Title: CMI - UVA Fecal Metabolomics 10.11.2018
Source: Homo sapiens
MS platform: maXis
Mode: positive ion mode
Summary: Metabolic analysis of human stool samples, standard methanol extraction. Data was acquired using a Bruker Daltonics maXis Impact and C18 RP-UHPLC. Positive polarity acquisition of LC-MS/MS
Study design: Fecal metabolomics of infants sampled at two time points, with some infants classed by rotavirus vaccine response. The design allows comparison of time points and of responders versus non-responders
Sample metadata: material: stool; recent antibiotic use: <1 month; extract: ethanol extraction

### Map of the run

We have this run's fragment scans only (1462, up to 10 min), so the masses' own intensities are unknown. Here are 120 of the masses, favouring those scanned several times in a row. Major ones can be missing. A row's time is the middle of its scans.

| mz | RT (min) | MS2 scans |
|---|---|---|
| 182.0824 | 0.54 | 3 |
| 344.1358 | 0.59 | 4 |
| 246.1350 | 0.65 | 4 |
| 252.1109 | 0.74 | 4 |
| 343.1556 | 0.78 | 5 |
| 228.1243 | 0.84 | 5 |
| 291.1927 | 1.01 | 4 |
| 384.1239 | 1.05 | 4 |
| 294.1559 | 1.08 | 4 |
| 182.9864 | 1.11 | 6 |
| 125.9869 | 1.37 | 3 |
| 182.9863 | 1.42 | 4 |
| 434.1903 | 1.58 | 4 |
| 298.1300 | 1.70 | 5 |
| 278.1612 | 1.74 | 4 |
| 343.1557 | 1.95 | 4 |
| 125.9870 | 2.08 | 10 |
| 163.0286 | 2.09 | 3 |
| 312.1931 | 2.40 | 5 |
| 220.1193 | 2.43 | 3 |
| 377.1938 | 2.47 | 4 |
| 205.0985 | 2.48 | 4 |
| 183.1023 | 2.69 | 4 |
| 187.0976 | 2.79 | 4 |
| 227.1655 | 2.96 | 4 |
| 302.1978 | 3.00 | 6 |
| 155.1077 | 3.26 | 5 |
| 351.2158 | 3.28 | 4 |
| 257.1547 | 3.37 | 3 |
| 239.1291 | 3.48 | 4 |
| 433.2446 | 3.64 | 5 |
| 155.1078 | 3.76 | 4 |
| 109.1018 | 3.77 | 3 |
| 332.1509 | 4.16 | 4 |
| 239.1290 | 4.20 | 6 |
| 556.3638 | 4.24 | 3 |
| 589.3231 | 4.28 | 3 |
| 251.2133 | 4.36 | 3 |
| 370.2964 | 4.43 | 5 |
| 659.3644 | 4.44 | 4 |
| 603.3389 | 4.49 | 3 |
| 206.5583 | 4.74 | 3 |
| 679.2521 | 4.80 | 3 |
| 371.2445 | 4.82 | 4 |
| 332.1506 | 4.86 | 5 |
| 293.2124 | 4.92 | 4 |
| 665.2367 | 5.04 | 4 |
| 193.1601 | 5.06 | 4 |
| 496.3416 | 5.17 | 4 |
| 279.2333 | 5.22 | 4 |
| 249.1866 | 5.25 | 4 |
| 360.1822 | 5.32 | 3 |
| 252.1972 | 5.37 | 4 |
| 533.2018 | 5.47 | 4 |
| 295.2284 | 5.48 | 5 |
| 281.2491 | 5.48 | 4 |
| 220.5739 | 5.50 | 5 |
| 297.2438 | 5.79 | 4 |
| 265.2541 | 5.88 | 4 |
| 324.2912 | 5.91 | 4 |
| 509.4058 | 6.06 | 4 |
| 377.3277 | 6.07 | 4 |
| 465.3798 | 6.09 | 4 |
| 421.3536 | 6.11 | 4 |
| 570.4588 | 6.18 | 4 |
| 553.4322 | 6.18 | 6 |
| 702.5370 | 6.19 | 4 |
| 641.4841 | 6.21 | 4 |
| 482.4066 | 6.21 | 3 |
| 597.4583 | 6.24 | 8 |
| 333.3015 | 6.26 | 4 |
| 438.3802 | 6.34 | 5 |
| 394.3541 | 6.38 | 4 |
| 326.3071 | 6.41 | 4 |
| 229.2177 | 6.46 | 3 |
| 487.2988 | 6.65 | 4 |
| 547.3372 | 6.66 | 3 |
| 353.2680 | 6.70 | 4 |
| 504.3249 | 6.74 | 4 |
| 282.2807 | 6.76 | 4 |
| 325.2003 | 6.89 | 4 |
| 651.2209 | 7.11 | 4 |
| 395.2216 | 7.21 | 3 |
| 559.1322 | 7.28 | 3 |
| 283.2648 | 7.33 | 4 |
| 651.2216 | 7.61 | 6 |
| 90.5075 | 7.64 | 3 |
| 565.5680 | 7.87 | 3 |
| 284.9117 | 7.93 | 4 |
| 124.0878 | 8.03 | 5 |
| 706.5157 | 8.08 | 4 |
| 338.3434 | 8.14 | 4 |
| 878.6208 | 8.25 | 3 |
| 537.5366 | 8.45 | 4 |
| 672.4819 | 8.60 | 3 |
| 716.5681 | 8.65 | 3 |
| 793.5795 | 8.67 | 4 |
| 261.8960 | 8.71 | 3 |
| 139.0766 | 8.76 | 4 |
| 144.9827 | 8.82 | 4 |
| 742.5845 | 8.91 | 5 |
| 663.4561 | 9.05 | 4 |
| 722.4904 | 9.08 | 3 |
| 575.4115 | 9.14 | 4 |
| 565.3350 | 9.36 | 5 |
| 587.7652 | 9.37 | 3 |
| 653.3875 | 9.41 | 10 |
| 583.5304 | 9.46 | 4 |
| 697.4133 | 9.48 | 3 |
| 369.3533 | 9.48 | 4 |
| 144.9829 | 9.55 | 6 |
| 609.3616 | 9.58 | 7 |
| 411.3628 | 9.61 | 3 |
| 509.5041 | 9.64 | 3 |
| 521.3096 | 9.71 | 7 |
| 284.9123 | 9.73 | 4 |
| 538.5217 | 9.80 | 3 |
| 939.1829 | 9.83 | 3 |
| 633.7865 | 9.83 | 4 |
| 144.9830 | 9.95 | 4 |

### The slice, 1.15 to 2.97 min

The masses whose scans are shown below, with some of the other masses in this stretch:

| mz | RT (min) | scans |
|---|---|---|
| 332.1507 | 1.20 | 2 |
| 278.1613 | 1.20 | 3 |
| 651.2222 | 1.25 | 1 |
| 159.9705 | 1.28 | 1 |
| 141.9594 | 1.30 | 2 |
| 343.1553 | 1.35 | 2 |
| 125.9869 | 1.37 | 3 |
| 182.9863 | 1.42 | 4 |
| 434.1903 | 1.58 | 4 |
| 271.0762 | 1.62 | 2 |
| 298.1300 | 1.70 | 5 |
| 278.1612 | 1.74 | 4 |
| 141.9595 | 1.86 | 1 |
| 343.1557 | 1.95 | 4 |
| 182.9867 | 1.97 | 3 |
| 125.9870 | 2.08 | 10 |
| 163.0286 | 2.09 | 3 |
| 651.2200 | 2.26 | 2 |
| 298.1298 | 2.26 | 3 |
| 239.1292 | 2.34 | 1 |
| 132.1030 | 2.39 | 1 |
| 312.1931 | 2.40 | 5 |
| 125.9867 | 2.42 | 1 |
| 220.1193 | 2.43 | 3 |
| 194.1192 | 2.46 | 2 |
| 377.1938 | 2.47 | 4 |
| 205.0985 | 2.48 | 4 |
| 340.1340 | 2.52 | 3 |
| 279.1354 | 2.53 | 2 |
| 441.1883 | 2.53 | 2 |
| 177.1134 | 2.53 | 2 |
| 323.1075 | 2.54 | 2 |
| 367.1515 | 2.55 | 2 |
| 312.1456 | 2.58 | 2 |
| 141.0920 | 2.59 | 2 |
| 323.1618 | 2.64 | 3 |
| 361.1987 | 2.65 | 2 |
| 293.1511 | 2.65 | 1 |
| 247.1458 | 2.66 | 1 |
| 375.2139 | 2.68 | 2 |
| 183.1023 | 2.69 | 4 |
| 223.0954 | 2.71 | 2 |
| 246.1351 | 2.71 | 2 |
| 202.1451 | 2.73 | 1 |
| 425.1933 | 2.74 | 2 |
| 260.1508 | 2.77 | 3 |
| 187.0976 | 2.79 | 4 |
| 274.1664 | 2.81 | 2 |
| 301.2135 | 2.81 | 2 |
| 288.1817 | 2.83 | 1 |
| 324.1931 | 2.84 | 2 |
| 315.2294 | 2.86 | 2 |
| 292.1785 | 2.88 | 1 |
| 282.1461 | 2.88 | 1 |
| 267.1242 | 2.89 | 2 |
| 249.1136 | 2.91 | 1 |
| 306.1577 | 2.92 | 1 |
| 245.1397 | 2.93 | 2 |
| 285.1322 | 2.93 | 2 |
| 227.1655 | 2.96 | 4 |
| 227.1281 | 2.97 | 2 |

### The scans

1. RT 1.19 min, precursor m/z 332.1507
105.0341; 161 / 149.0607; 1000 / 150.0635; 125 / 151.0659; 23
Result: Diethylene glycol dibenzoate, O=C(OCCOCCOC(=O)c1ccccc1)c1ccccc1; C18H18O5, [M+NH4]+. No standard was run. (p = 0.97).
Fragment ions: 105.0341 = C7H5O+ benzoyl | 149.0607 = C9H9O2+ (piece *CCOC(=O)c1ccccc1)
Structure candidates for C18H18O5 [M+NH4]+, most likely first: 97% Diethylene glycol dibenzoate, O=C(OCCOCCOC(=O)c1ccccc1)c1ccccc1 | 3% none of these

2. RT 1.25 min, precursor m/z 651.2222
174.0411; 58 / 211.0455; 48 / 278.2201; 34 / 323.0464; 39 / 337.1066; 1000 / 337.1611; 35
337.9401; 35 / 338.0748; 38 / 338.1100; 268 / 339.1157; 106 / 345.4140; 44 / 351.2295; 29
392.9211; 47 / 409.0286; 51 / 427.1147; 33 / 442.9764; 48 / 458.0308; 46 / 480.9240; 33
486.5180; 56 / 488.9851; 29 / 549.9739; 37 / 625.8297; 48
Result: Comes out with scan 1, and together they fit one molecule, C18H18O5, as [M+NH4]+ there and [2M+Na]+ here. Diethylene glycol dibenzoate, O=C(OCCOCCOC(=O)c1ccccc1)c1ccccc1; C18H18O5, [2M+Na]+. No standard was run. Another ion of the same compound would help confirm this. (p = 0.91).
Fragment ions: 211.0455 = C6H11O8+ | 337.1066 = C18H18NaO5+

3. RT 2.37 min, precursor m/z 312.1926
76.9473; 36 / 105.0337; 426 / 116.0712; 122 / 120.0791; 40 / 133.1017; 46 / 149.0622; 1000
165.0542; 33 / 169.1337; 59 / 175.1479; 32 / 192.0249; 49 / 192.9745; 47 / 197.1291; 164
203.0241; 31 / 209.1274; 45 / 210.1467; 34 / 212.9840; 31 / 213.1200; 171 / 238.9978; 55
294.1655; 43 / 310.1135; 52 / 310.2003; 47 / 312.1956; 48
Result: Composition C15H26N3O4+; not identified further. A better scan would help confirm this. Some main peaks are unassigned, so the spectrum may be mixed.

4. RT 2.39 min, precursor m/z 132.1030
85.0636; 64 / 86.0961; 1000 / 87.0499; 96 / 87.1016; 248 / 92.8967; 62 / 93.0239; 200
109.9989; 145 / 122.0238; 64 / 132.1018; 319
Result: C6H14NO2+; most likely C6H13NO2 as [M+H]+. No structure assigned. A better scan would help confirm this. (p = 0.87).
Fragment ions: 86.0961 = C5H12N+ | 132.1018 = C6H14NO2+ (precursor)
Structure candidates for C6H13NO2 [M+H]+, most likely first: 21% Leucine, CC(C)CC(N)C(=O)O | 3% Isoleucine, CCC(C)C(N)C(=O)O | 76% none of these

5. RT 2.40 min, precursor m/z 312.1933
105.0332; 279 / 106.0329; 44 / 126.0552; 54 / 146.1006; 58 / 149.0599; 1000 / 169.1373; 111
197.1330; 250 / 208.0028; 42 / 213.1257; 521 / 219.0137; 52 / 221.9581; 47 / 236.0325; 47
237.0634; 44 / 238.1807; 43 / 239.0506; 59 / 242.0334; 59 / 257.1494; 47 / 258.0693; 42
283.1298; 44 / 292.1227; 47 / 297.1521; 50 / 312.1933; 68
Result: [M+H]+ of C15H25N3O4; probably Val-pro-pro, CC(C)C(N)C(=O)N1CCCC1C(=O)N1CCCC1C(=O)O or a near isomer. A better scan would help confirm this. (p = 0.74).
Fragment ions: 105.0332 = C7H5O+ | 126.0552 = C6H8NO2+ | 149.0599 = C9H9O2+ | 238.1807 = C14H24NO2+ | 312.1933 = C15H26N3O4+ (precursor)

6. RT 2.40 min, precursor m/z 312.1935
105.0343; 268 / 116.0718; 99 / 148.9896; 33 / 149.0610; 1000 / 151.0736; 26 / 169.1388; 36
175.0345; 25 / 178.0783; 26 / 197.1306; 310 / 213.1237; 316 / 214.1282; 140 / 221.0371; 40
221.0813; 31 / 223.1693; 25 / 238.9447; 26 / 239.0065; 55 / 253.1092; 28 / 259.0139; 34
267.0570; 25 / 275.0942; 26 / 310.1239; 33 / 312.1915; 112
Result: [M+H]+ of C15H25N3O4; probably Val-pro-pro, CC(C)C(N)C(=O)N1CCCC1C(=O)N1CCCC1C(=O)O or a near isomer. (p = 0.79).
Fragment ions: 105.0343 = C7H5O+ | 116.0718 = C5H10NO2+ | 149.0610 = C9H9O2+ | 197.1306 = C10H17N2O2+ | 213.1237 = C10H17N2O3+ | 312.1915 = C15H26N3O4+ (precursor)

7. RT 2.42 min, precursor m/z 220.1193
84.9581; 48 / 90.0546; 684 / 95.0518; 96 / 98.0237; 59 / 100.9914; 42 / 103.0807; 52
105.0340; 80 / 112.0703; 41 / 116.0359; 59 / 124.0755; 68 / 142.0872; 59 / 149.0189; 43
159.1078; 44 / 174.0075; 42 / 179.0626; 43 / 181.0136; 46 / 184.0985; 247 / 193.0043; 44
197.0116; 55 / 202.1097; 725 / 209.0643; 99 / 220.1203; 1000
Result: Composition C9H18NO5+; not identified further. A better scan would help confirm this. (p = 0.95).
Fragment ions: 90.0546 = C3H8NO2+ | 98.0237 = C4H4NO2+ | 105.0340 = C7H5O+ | 116.0359 = C4H6NO3+ | 124.0755 = C7H10NO+ | 142.0872 = C7H12NO2+ | 184.0985 = C9H14NO3+ | 220.1203 = C9H18NO5+ (precursor)

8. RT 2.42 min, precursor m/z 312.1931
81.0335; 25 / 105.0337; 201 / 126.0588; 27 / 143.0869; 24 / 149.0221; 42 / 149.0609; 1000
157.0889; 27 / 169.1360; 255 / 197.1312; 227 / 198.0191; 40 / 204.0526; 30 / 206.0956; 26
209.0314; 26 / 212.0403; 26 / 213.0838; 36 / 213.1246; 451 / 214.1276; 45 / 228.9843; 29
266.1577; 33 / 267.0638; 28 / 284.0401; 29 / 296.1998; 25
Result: [M+H]+ of C15H25N3O4; probably Val-pro-pro, CC(C)C(N)C(=O)N1CCCC1C(=O)N1CCCC1C(=O)O or a near isomer. A better scan would help confirm this. (p = 0.74).
Fragment ions: 105.0337 = C7H5O+ | 149.0609 = C9H9O2+ | 213.1246 = C10H17N2O3+

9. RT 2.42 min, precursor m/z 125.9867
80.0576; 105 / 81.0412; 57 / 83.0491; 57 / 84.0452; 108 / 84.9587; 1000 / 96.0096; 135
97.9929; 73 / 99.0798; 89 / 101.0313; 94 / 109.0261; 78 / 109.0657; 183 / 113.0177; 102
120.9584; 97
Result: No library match. Formula: undetermined.

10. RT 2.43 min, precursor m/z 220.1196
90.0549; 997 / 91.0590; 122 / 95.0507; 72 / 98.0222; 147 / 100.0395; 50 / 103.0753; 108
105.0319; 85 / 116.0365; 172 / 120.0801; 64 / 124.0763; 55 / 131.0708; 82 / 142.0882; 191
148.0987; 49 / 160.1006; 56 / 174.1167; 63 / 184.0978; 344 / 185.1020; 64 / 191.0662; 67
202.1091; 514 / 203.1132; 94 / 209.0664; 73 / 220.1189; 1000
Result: Likely pantothenic acid, CC(C)(CO)C(O)C(=O)NCCC(=O)O (C9H17NO5, [M+H]+). (p = 0.86). Class: Organooxygen compounds. A better scan would help confirm this.
Fragment ions: 90.0549 = C3H8NO2+ | 95.0507 = C6H7O+ | 100.0395 = C4H6NO2+ | 103.0753 = C5H11O2+ (piece *C(O)C(C)(C)CO) | 124.0763 = C7H10NO+ | 131.0708 = C6H11O3+ (piece *C(=O)C(O)C(C)(C)CO) | 148.0987 = C6H14NO3+ (piece *NC(=O)C(O)C(C)(C)CO) | 184.0978 = C9H14NO3+ | 202.1091 = C9H16NO4+ | 220.1189 = C9H18NO5+ (precursor)
Structure candidates for C9H17NO5 [M+H]+, most likely first: 86% pantothenic acid, CC(C)(CO)C(O)C(=O)NCCC(=O)O | 14% none of these

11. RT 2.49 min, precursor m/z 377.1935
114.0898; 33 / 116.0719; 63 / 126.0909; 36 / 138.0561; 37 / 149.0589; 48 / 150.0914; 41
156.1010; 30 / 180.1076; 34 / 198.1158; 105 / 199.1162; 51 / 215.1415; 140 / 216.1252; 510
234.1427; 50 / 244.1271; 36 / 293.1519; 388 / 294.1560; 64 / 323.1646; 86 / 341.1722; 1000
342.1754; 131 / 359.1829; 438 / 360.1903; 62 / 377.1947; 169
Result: C16H29N2O8+; most likely C16H28N2O8 as [M+H]+. No structure assigned. (p = 0.95).
Fragment ions: 116.0719 = C5H10NO2+ | 150.0914 = C9H12NO+ | 198.1158 = C13H14N2+• | 216.1252 = C10H18NO4+ | 293.1519 = C15H21N2O4+ | 341.1722 = C16H25N2O6+ | 359.1829 = C16H27N2O7+ | 377.1947 = C16H29N2O8+ (precursor)
Structure candidates for C16H28N2O8 [M+H]+, most likely first: 14% CC(C)C(NCC(=O)C(O)C(O)C(O)CO)C(=O)N1CCCC1C(=O)O (in silico) | 86% none of these

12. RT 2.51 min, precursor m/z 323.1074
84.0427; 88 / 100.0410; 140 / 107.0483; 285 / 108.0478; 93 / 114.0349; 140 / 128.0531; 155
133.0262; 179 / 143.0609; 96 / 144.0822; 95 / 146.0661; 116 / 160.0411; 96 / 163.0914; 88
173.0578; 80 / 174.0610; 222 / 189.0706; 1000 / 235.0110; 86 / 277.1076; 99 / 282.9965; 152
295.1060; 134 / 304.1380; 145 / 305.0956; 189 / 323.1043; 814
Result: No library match. Formula: undetermined. By mass alone: 144.0822 C10H10N+, 143.0609 C9H7N2+.

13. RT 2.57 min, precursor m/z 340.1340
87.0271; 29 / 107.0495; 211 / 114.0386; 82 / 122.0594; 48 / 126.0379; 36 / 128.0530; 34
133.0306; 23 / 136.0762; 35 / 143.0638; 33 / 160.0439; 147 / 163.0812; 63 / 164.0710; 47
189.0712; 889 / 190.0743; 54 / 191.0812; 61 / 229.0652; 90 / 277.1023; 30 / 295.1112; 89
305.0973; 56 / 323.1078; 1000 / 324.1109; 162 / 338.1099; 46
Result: Likely CC1(C)SC(CNC(=O)C(N)c2ccc(O)cc2)NC1C(=O)O (C15H21N3O4S, [M+H]+). (p = 0.72). Class: Carboxylic acids and derivatives.
Fragment ions: 107.0495 = C7H7O+ | 114.0386 = C5H8NS+ | 160.0439 = C6H10NO2S+ (piece *C1NC(C(=O)O)C(C)(C)S1) | 164.0710 = C9H10NO2+ | 189.0712 = C7H13N2O2S+ (piece *NCC1NC(C(=O)O)C(C)(C)S1) | 229.0652 = C9H13N2O3S+ | 305.0973 = C15H17N2O3S+ | 323.1078 = C15H19N2O4S+
Structure candidates for C15H21N3O4S [M+H]+, most likely first: 72% CC1(C)SC(CNC(=O)C(N)c2ccc(O)cc2)NC1C(=O)O | 28% none of these

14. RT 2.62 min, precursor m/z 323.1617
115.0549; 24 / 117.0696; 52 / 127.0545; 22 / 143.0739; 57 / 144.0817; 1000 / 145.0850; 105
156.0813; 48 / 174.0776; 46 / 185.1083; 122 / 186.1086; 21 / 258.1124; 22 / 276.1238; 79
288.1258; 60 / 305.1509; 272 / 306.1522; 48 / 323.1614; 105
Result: C16H23N2O5+; most likely C16H22N2O5 as [M+H]+. No structure assigned. (p = 0.96).
Fragment ions: 117.0696 = C9H9+ | 144.0817 = C10H10N+ | 156.0813 = C11H10N+ | 174.0776 = C7H12NO4+ | 185.1083 = C12H13N2+ | 276.1238 = C15H18NO4+ | 288.1258 = C16H18NO4+ | 305.1509 = C16H21N2O4+
Structure candidates for C16H22N2O5 [M+H]+, most likely first: 7% OCC1OC(O)C(NCCc2c[nH]c3ccccc23)C(O)C1O (in silico) | 6% NCCc1cn(C2OC(CO)C(O)C(O)C2O)c2ccccc12 | 3% OCC1OC(NCCc2c[nH]c3ccccc23)C(O)C(O)C1O (in silico) | 84% none of these

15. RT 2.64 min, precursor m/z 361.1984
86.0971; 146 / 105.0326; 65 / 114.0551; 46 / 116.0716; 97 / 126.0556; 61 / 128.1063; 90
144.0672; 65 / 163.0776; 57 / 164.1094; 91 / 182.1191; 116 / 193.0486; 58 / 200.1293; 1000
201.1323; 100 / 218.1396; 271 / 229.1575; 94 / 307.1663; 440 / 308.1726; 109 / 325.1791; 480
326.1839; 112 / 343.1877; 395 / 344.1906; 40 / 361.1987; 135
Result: C16H29N2O7+; most likely C16H28N2O7 as [M+H]+. No structure assigned. (p = 0.75).
Fragment ions: 86.0971 = C5H12N+ | 114.0551 = C5H8NO2+ | 116.0716 = C5H10NO2+ | 126.0556 = C6H8NO2+ | 144.0672 = C6H10NO3+ | 182.1191 = C10H16NO2+ | 200.1293 = C10H18NO3+ | 218.1396 = C10H20NO4+ | 307.1663 = C16H23N2O4+ | 325.1791 = C16H25N2O5+ | 343.1877 = C16H27N2O6+ | 361.1987 = C16H29N2O7+ (precursor)

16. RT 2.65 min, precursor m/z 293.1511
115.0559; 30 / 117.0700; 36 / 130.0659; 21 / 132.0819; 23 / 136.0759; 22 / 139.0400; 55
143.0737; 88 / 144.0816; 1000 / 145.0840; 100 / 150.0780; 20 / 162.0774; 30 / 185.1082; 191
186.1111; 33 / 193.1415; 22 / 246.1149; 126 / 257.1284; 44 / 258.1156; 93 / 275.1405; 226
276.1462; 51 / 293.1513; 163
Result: C15H21N2O4+; most likely C15H20N2O4 as [M+H]+. No structure assigned. (p = 0.87).
Fragment ions: 139.0400 = C7H7O3+ | 144.0816 = C10H10N+ | 185.1082 = C12H13N2+ | 246.1149 = C14H16NO3+ | 275.1405 = C15H19N2O3+ | 293.1513 = C15H21N2O4+ (precursor)

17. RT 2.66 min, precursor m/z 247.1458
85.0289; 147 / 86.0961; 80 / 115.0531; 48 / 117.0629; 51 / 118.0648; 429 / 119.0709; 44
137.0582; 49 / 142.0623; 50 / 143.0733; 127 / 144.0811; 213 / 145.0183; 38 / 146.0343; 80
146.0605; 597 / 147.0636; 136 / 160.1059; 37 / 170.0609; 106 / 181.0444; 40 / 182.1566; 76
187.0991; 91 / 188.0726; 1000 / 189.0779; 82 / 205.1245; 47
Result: Composition C14H19N2O2+; not identified further. (p = 0.98).
Fragment ions: 85.0289 = C4H5O2+ | 86.0961 = C5H12N+ | 143.0733 = C10H9N+• | 144.0811 = C10H10N+ | 146.0605 = C9H8NO+ | 170.0609 = C11H8NO+ | 188.0726 = C11H10NO2+ | 205.1245 = C13H17O2+

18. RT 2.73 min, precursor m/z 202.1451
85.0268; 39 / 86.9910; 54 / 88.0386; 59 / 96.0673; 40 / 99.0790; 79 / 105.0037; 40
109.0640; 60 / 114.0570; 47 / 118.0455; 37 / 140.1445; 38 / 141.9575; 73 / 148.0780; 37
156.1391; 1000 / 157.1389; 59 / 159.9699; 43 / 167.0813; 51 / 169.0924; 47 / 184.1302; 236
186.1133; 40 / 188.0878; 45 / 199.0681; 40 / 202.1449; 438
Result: Composition C10H20NO3+; not identified further. (p = 0.98).
Fragment ions: 156.1391 = C9H18NO+ | 186.1133 = C9H16NO3+ | 202.1449 = C10H20NO3+ (precursor)

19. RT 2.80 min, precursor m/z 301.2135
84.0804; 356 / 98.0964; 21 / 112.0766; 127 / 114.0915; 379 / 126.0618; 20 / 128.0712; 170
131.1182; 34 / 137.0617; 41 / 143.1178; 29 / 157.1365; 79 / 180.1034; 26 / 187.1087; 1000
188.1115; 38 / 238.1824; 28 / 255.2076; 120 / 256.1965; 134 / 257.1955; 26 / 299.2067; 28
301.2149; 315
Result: Composition C15H29N2O4+; not identified further. (p = 0.98).
Fragment ions: 84.0804 = C5H10N+ | 112.0766 = C6H10NO+ | 114.0915 = C6H12NO+ | 128.0712 = C6H10NO2+ | 187.1087 = C8H15N2O3+ | 255.2076 = C14H27N2O2+ | 301.2149 = C15H29N2O4+ (precursor)

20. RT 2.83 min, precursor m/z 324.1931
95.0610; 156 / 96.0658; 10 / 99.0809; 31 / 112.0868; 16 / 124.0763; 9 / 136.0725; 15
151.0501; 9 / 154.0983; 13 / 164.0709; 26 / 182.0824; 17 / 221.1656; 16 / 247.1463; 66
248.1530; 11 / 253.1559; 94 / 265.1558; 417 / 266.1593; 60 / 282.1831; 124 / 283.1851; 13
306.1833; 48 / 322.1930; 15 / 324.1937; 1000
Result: Ion formula probably C16H26N3O4+. (p = 0.83).
Fragment ions: 95.0610 = C5H7N2+ | 99.0809 = C6H11O+ | 164.0709 = C9H10NO2+ | 182.0824 = C9H12NO3+ | 247.1463 = C14H19N2O2+ | 253.1559 = C13H21N2O3+ | 265.1558 = C14H21N2O3+ | 282.1831 = C14H24N3O3+ | 306.1833 = C16H24N3O3+ | 324.1937 = C16H26N3O4+ (precursor)

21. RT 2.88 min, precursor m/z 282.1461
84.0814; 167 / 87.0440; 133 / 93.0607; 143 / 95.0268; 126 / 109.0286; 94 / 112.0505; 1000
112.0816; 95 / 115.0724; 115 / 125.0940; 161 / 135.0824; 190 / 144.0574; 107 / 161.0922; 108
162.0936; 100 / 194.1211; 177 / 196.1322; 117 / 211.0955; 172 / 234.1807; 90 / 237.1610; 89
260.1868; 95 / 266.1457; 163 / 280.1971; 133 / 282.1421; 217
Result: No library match. Formula: undetermined. By mass alone: 112.0505 C4H6N3O+, 87.0440 C4H7O2+, 84.0814 C5H10N+. Possible markers: 84.0814 (lysine or pipecolate immonium).

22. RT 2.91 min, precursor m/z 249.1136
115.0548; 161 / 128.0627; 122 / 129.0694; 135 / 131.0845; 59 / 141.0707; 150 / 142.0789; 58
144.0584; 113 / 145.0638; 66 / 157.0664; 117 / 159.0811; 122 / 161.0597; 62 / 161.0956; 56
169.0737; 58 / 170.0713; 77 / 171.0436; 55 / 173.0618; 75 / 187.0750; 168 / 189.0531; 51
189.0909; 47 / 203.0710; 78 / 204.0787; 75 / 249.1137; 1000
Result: Composition C14H17O4+; not identified further. A better scan would help confirm this.

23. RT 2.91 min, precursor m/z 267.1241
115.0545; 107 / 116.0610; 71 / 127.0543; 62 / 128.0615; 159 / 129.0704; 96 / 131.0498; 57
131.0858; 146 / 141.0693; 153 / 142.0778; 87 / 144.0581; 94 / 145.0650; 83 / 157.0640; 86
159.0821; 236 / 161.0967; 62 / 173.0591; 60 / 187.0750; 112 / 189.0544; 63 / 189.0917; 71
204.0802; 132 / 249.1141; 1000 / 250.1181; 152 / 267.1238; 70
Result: C14H19O5+; most likely C14H18O5 as [M+H]+. No structure assigned. A better scan would help confirm this. (p = 0.78).
Fragment ions: 115.0545 = C9H7+ | 127.0543 = C10H7+ | 129.0704 = C10H9+ | 131.0498 = C9H7O+ | 131.0858 = C10H11+ | 145.0650 = C10H9O+ | 159.0821 = C11H11O+ | 161.0967 = C11H13O+ | 189.0917 = C12H13O2+ | 204.0802 = C12H12O3+• | 249.1141 = C14H17O4+ | 267.1238 = C14H19O5+ (precursor)

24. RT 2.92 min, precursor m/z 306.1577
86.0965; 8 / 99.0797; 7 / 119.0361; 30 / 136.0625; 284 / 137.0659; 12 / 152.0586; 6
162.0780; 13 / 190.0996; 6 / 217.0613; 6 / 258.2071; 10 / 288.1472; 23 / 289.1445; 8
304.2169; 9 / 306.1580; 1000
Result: C14H20N5O3+; most likely C14H19N5O3 as [M+H]+. No structure assigned. A better scan would help confirm this. (p = 0.77).
Fragment ions: 119.0361 = C5H3N4+ | 136.0625 = C5H6N5+ | 162.0780 = C7H8N5+ | 288.1472 = C14H18N5O2+ | 306.1580 = C14H20N5O3+ (precursor)

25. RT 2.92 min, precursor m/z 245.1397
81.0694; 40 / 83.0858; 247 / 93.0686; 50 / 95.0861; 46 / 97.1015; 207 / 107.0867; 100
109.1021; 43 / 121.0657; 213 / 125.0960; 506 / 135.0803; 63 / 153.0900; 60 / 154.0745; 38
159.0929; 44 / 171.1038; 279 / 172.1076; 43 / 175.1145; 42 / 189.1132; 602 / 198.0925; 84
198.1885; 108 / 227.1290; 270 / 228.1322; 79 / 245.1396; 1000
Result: Composition C12H21O5+; not identified further. A better scan would help confirm this. (p = 0.94).
Fragment ions: 81.0694 = C6H9+ | 83.0858 = C6H11+ | 95.0861 = C7H11+ | 97.1015 = C7H13+ | 107.0867 = C8H11+ | 109.1021 = C8H13+ | 121.0657 = C8H9O+ | 125.0960 = C8H13O+ | 135.0803 = C9H11O+ | 189.1132 = C9H17O4+ | 227.1290 = C12H19O4+ | 245.1396 = C12H21O5+ (precursor)

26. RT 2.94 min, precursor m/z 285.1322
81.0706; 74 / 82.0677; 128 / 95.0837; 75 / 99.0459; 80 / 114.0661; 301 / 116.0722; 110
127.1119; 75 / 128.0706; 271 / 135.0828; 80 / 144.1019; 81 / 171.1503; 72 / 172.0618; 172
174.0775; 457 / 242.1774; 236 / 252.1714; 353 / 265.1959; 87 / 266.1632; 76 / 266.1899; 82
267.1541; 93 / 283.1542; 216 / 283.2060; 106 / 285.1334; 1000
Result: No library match. Formula: undetermined. By mass alone: 81.0706 C6H9+.

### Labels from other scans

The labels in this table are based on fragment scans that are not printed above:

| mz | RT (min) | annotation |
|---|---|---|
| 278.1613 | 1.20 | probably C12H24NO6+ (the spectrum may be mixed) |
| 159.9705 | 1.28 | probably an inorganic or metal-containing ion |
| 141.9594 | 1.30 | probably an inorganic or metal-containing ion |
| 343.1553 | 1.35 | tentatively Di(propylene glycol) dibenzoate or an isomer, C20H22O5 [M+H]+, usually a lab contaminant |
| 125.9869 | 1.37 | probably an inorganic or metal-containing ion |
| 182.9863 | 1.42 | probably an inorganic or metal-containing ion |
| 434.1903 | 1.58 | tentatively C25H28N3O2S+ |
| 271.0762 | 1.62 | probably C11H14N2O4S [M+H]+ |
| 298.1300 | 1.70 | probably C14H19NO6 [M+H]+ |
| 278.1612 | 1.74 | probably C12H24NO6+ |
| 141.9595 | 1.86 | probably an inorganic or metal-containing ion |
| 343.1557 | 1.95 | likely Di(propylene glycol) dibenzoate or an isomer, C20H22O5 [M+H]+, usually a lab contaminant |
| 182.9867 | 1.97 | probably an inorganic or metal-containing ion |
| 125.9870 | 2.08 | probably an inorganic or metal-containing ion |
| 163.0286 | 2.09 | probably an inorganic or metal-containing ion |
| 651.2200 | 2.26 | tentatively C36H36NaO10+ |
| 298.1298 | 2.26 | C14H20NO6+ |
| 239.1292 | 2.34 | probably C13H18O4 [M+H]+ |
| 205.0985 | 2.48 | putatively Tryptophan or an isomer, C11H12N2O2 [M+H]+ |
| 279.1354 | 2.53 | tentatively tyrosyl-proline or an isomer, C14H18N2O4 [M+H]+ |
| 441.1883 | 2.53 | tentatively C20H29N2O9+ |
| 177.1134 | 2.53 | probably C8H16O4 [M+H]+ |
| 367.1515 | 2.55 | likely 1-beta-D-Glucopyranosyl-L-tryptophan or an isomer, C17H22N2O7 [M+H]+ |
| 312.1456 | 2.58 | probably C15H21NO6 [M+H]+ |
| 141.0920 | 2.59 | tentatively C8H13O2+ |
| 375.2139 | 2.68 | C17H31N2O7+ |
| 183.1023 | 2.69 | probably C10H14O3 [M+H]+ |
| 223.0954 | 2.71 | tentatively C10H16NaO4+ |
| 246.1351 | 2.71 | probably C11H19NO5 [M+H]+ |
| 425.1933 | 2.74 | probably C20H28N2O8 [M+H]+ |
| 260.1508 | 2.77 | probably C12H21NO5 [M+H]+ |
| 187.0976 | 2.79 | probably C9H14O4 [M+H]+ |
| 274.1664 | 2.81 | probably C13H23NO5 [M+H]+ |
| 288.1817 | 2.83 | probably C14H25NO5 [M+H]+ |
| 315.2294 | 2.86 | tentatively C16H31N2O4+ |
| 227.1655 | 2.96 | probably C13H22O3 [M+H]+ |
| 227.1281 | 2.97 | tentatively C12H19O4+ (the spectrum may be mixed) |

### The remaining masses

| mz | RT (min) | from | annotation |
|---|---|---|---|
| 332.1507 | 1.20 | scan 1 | Diethylene glycol dibenzoate, C18H18O5 [M+NH4]+, usually a lab contaminant |
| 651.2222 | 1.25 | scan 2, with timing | probably [2M+Na]+ of the molecule that gives 332.1507 (Diethylene glycol dibenzoate), usually a lab contaminant |
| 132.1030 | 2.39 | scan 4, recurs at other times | probably C6H13NO2 [M+H]+ (perhaps background, or a peak's tail) |
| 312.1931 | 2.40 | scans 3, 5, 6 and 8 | likely Val-pro-pro or an isomer, C15H25N3O4 [M+H]+ |
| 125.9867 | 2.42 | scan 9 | no label |
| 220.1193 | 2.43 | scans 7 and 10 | likely pantothenic acid, C9H17NO5 [M+H]+ |
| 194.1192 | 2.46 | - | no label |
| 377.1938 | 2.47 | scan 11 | probably C16H28N2O8 [M+H]+ |
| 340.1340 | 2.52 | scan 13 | likely CC1(C)SC(CNC(=O)C(N)c2ccc(O)cc2)NC1C(=O)O, C15H21N3O4S [M+H]+ |
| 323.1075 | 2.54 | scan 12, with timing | probably [M+H-NH3]+ of the molecule that gives 340.1340 (likely CC1(C)SC(CNC(=O)C(N)c2ccc(O)cc2)NC1C(=O)O) |
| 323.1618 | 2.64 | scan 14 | probably C16H22N2O5 [M+H]+ |
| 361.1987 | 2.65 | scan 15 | probably C16H28N2O7 [M+H]+ |
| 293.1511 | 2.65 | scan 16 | probably C15H20N2O4 [M+H]+ |
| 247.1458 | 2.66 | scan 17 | C14H19N2O2+ |
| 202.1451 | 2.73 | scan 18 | C10H20NO3+ |
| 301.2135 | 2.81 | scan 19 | C15H29N2O4+ |
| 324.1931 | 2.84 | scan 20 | tentatively C16H26N3O4+ |
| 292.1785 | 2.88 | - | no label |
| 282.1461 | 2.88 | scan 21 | no label |
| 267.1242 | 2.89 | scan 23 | probably C14H18O5 [M+H]+ |
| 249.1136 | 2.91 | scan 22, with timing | probably [M+H-H2O]+ of the molecule that gives 267.1242 (C14H18O5) |
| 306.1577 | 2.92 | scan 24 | probably C14H19N5O3 [M+H]+ |
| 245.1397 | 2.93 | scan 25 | probably C12H21O5+ |
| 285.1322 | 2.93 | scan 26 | no label |

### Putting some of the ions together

- At 1.20 min, 2 masses probably come from one molecule, Diethylene glycol dibenzoate (C18H18O5), usually a lab contaminant: 332.1507 [M+NH4]+ and 651.2222 [2M+Na]+.
- At 2.52 min, 2 masses probably come from one molecule, likely CC1(C)SC(CNC(=O)C(N)c2ccc(O)cc2)NC1C(=O)O (C15H21N3O4S): 340.1340 [M+H]+ and 323.1075 [M+H-NH3]+.
- At 2.89 min, 2 masses probably come from one molecule, C14H18O5: 267.1242 [M+H]+ and 249.1136 [M+H-H2O]+.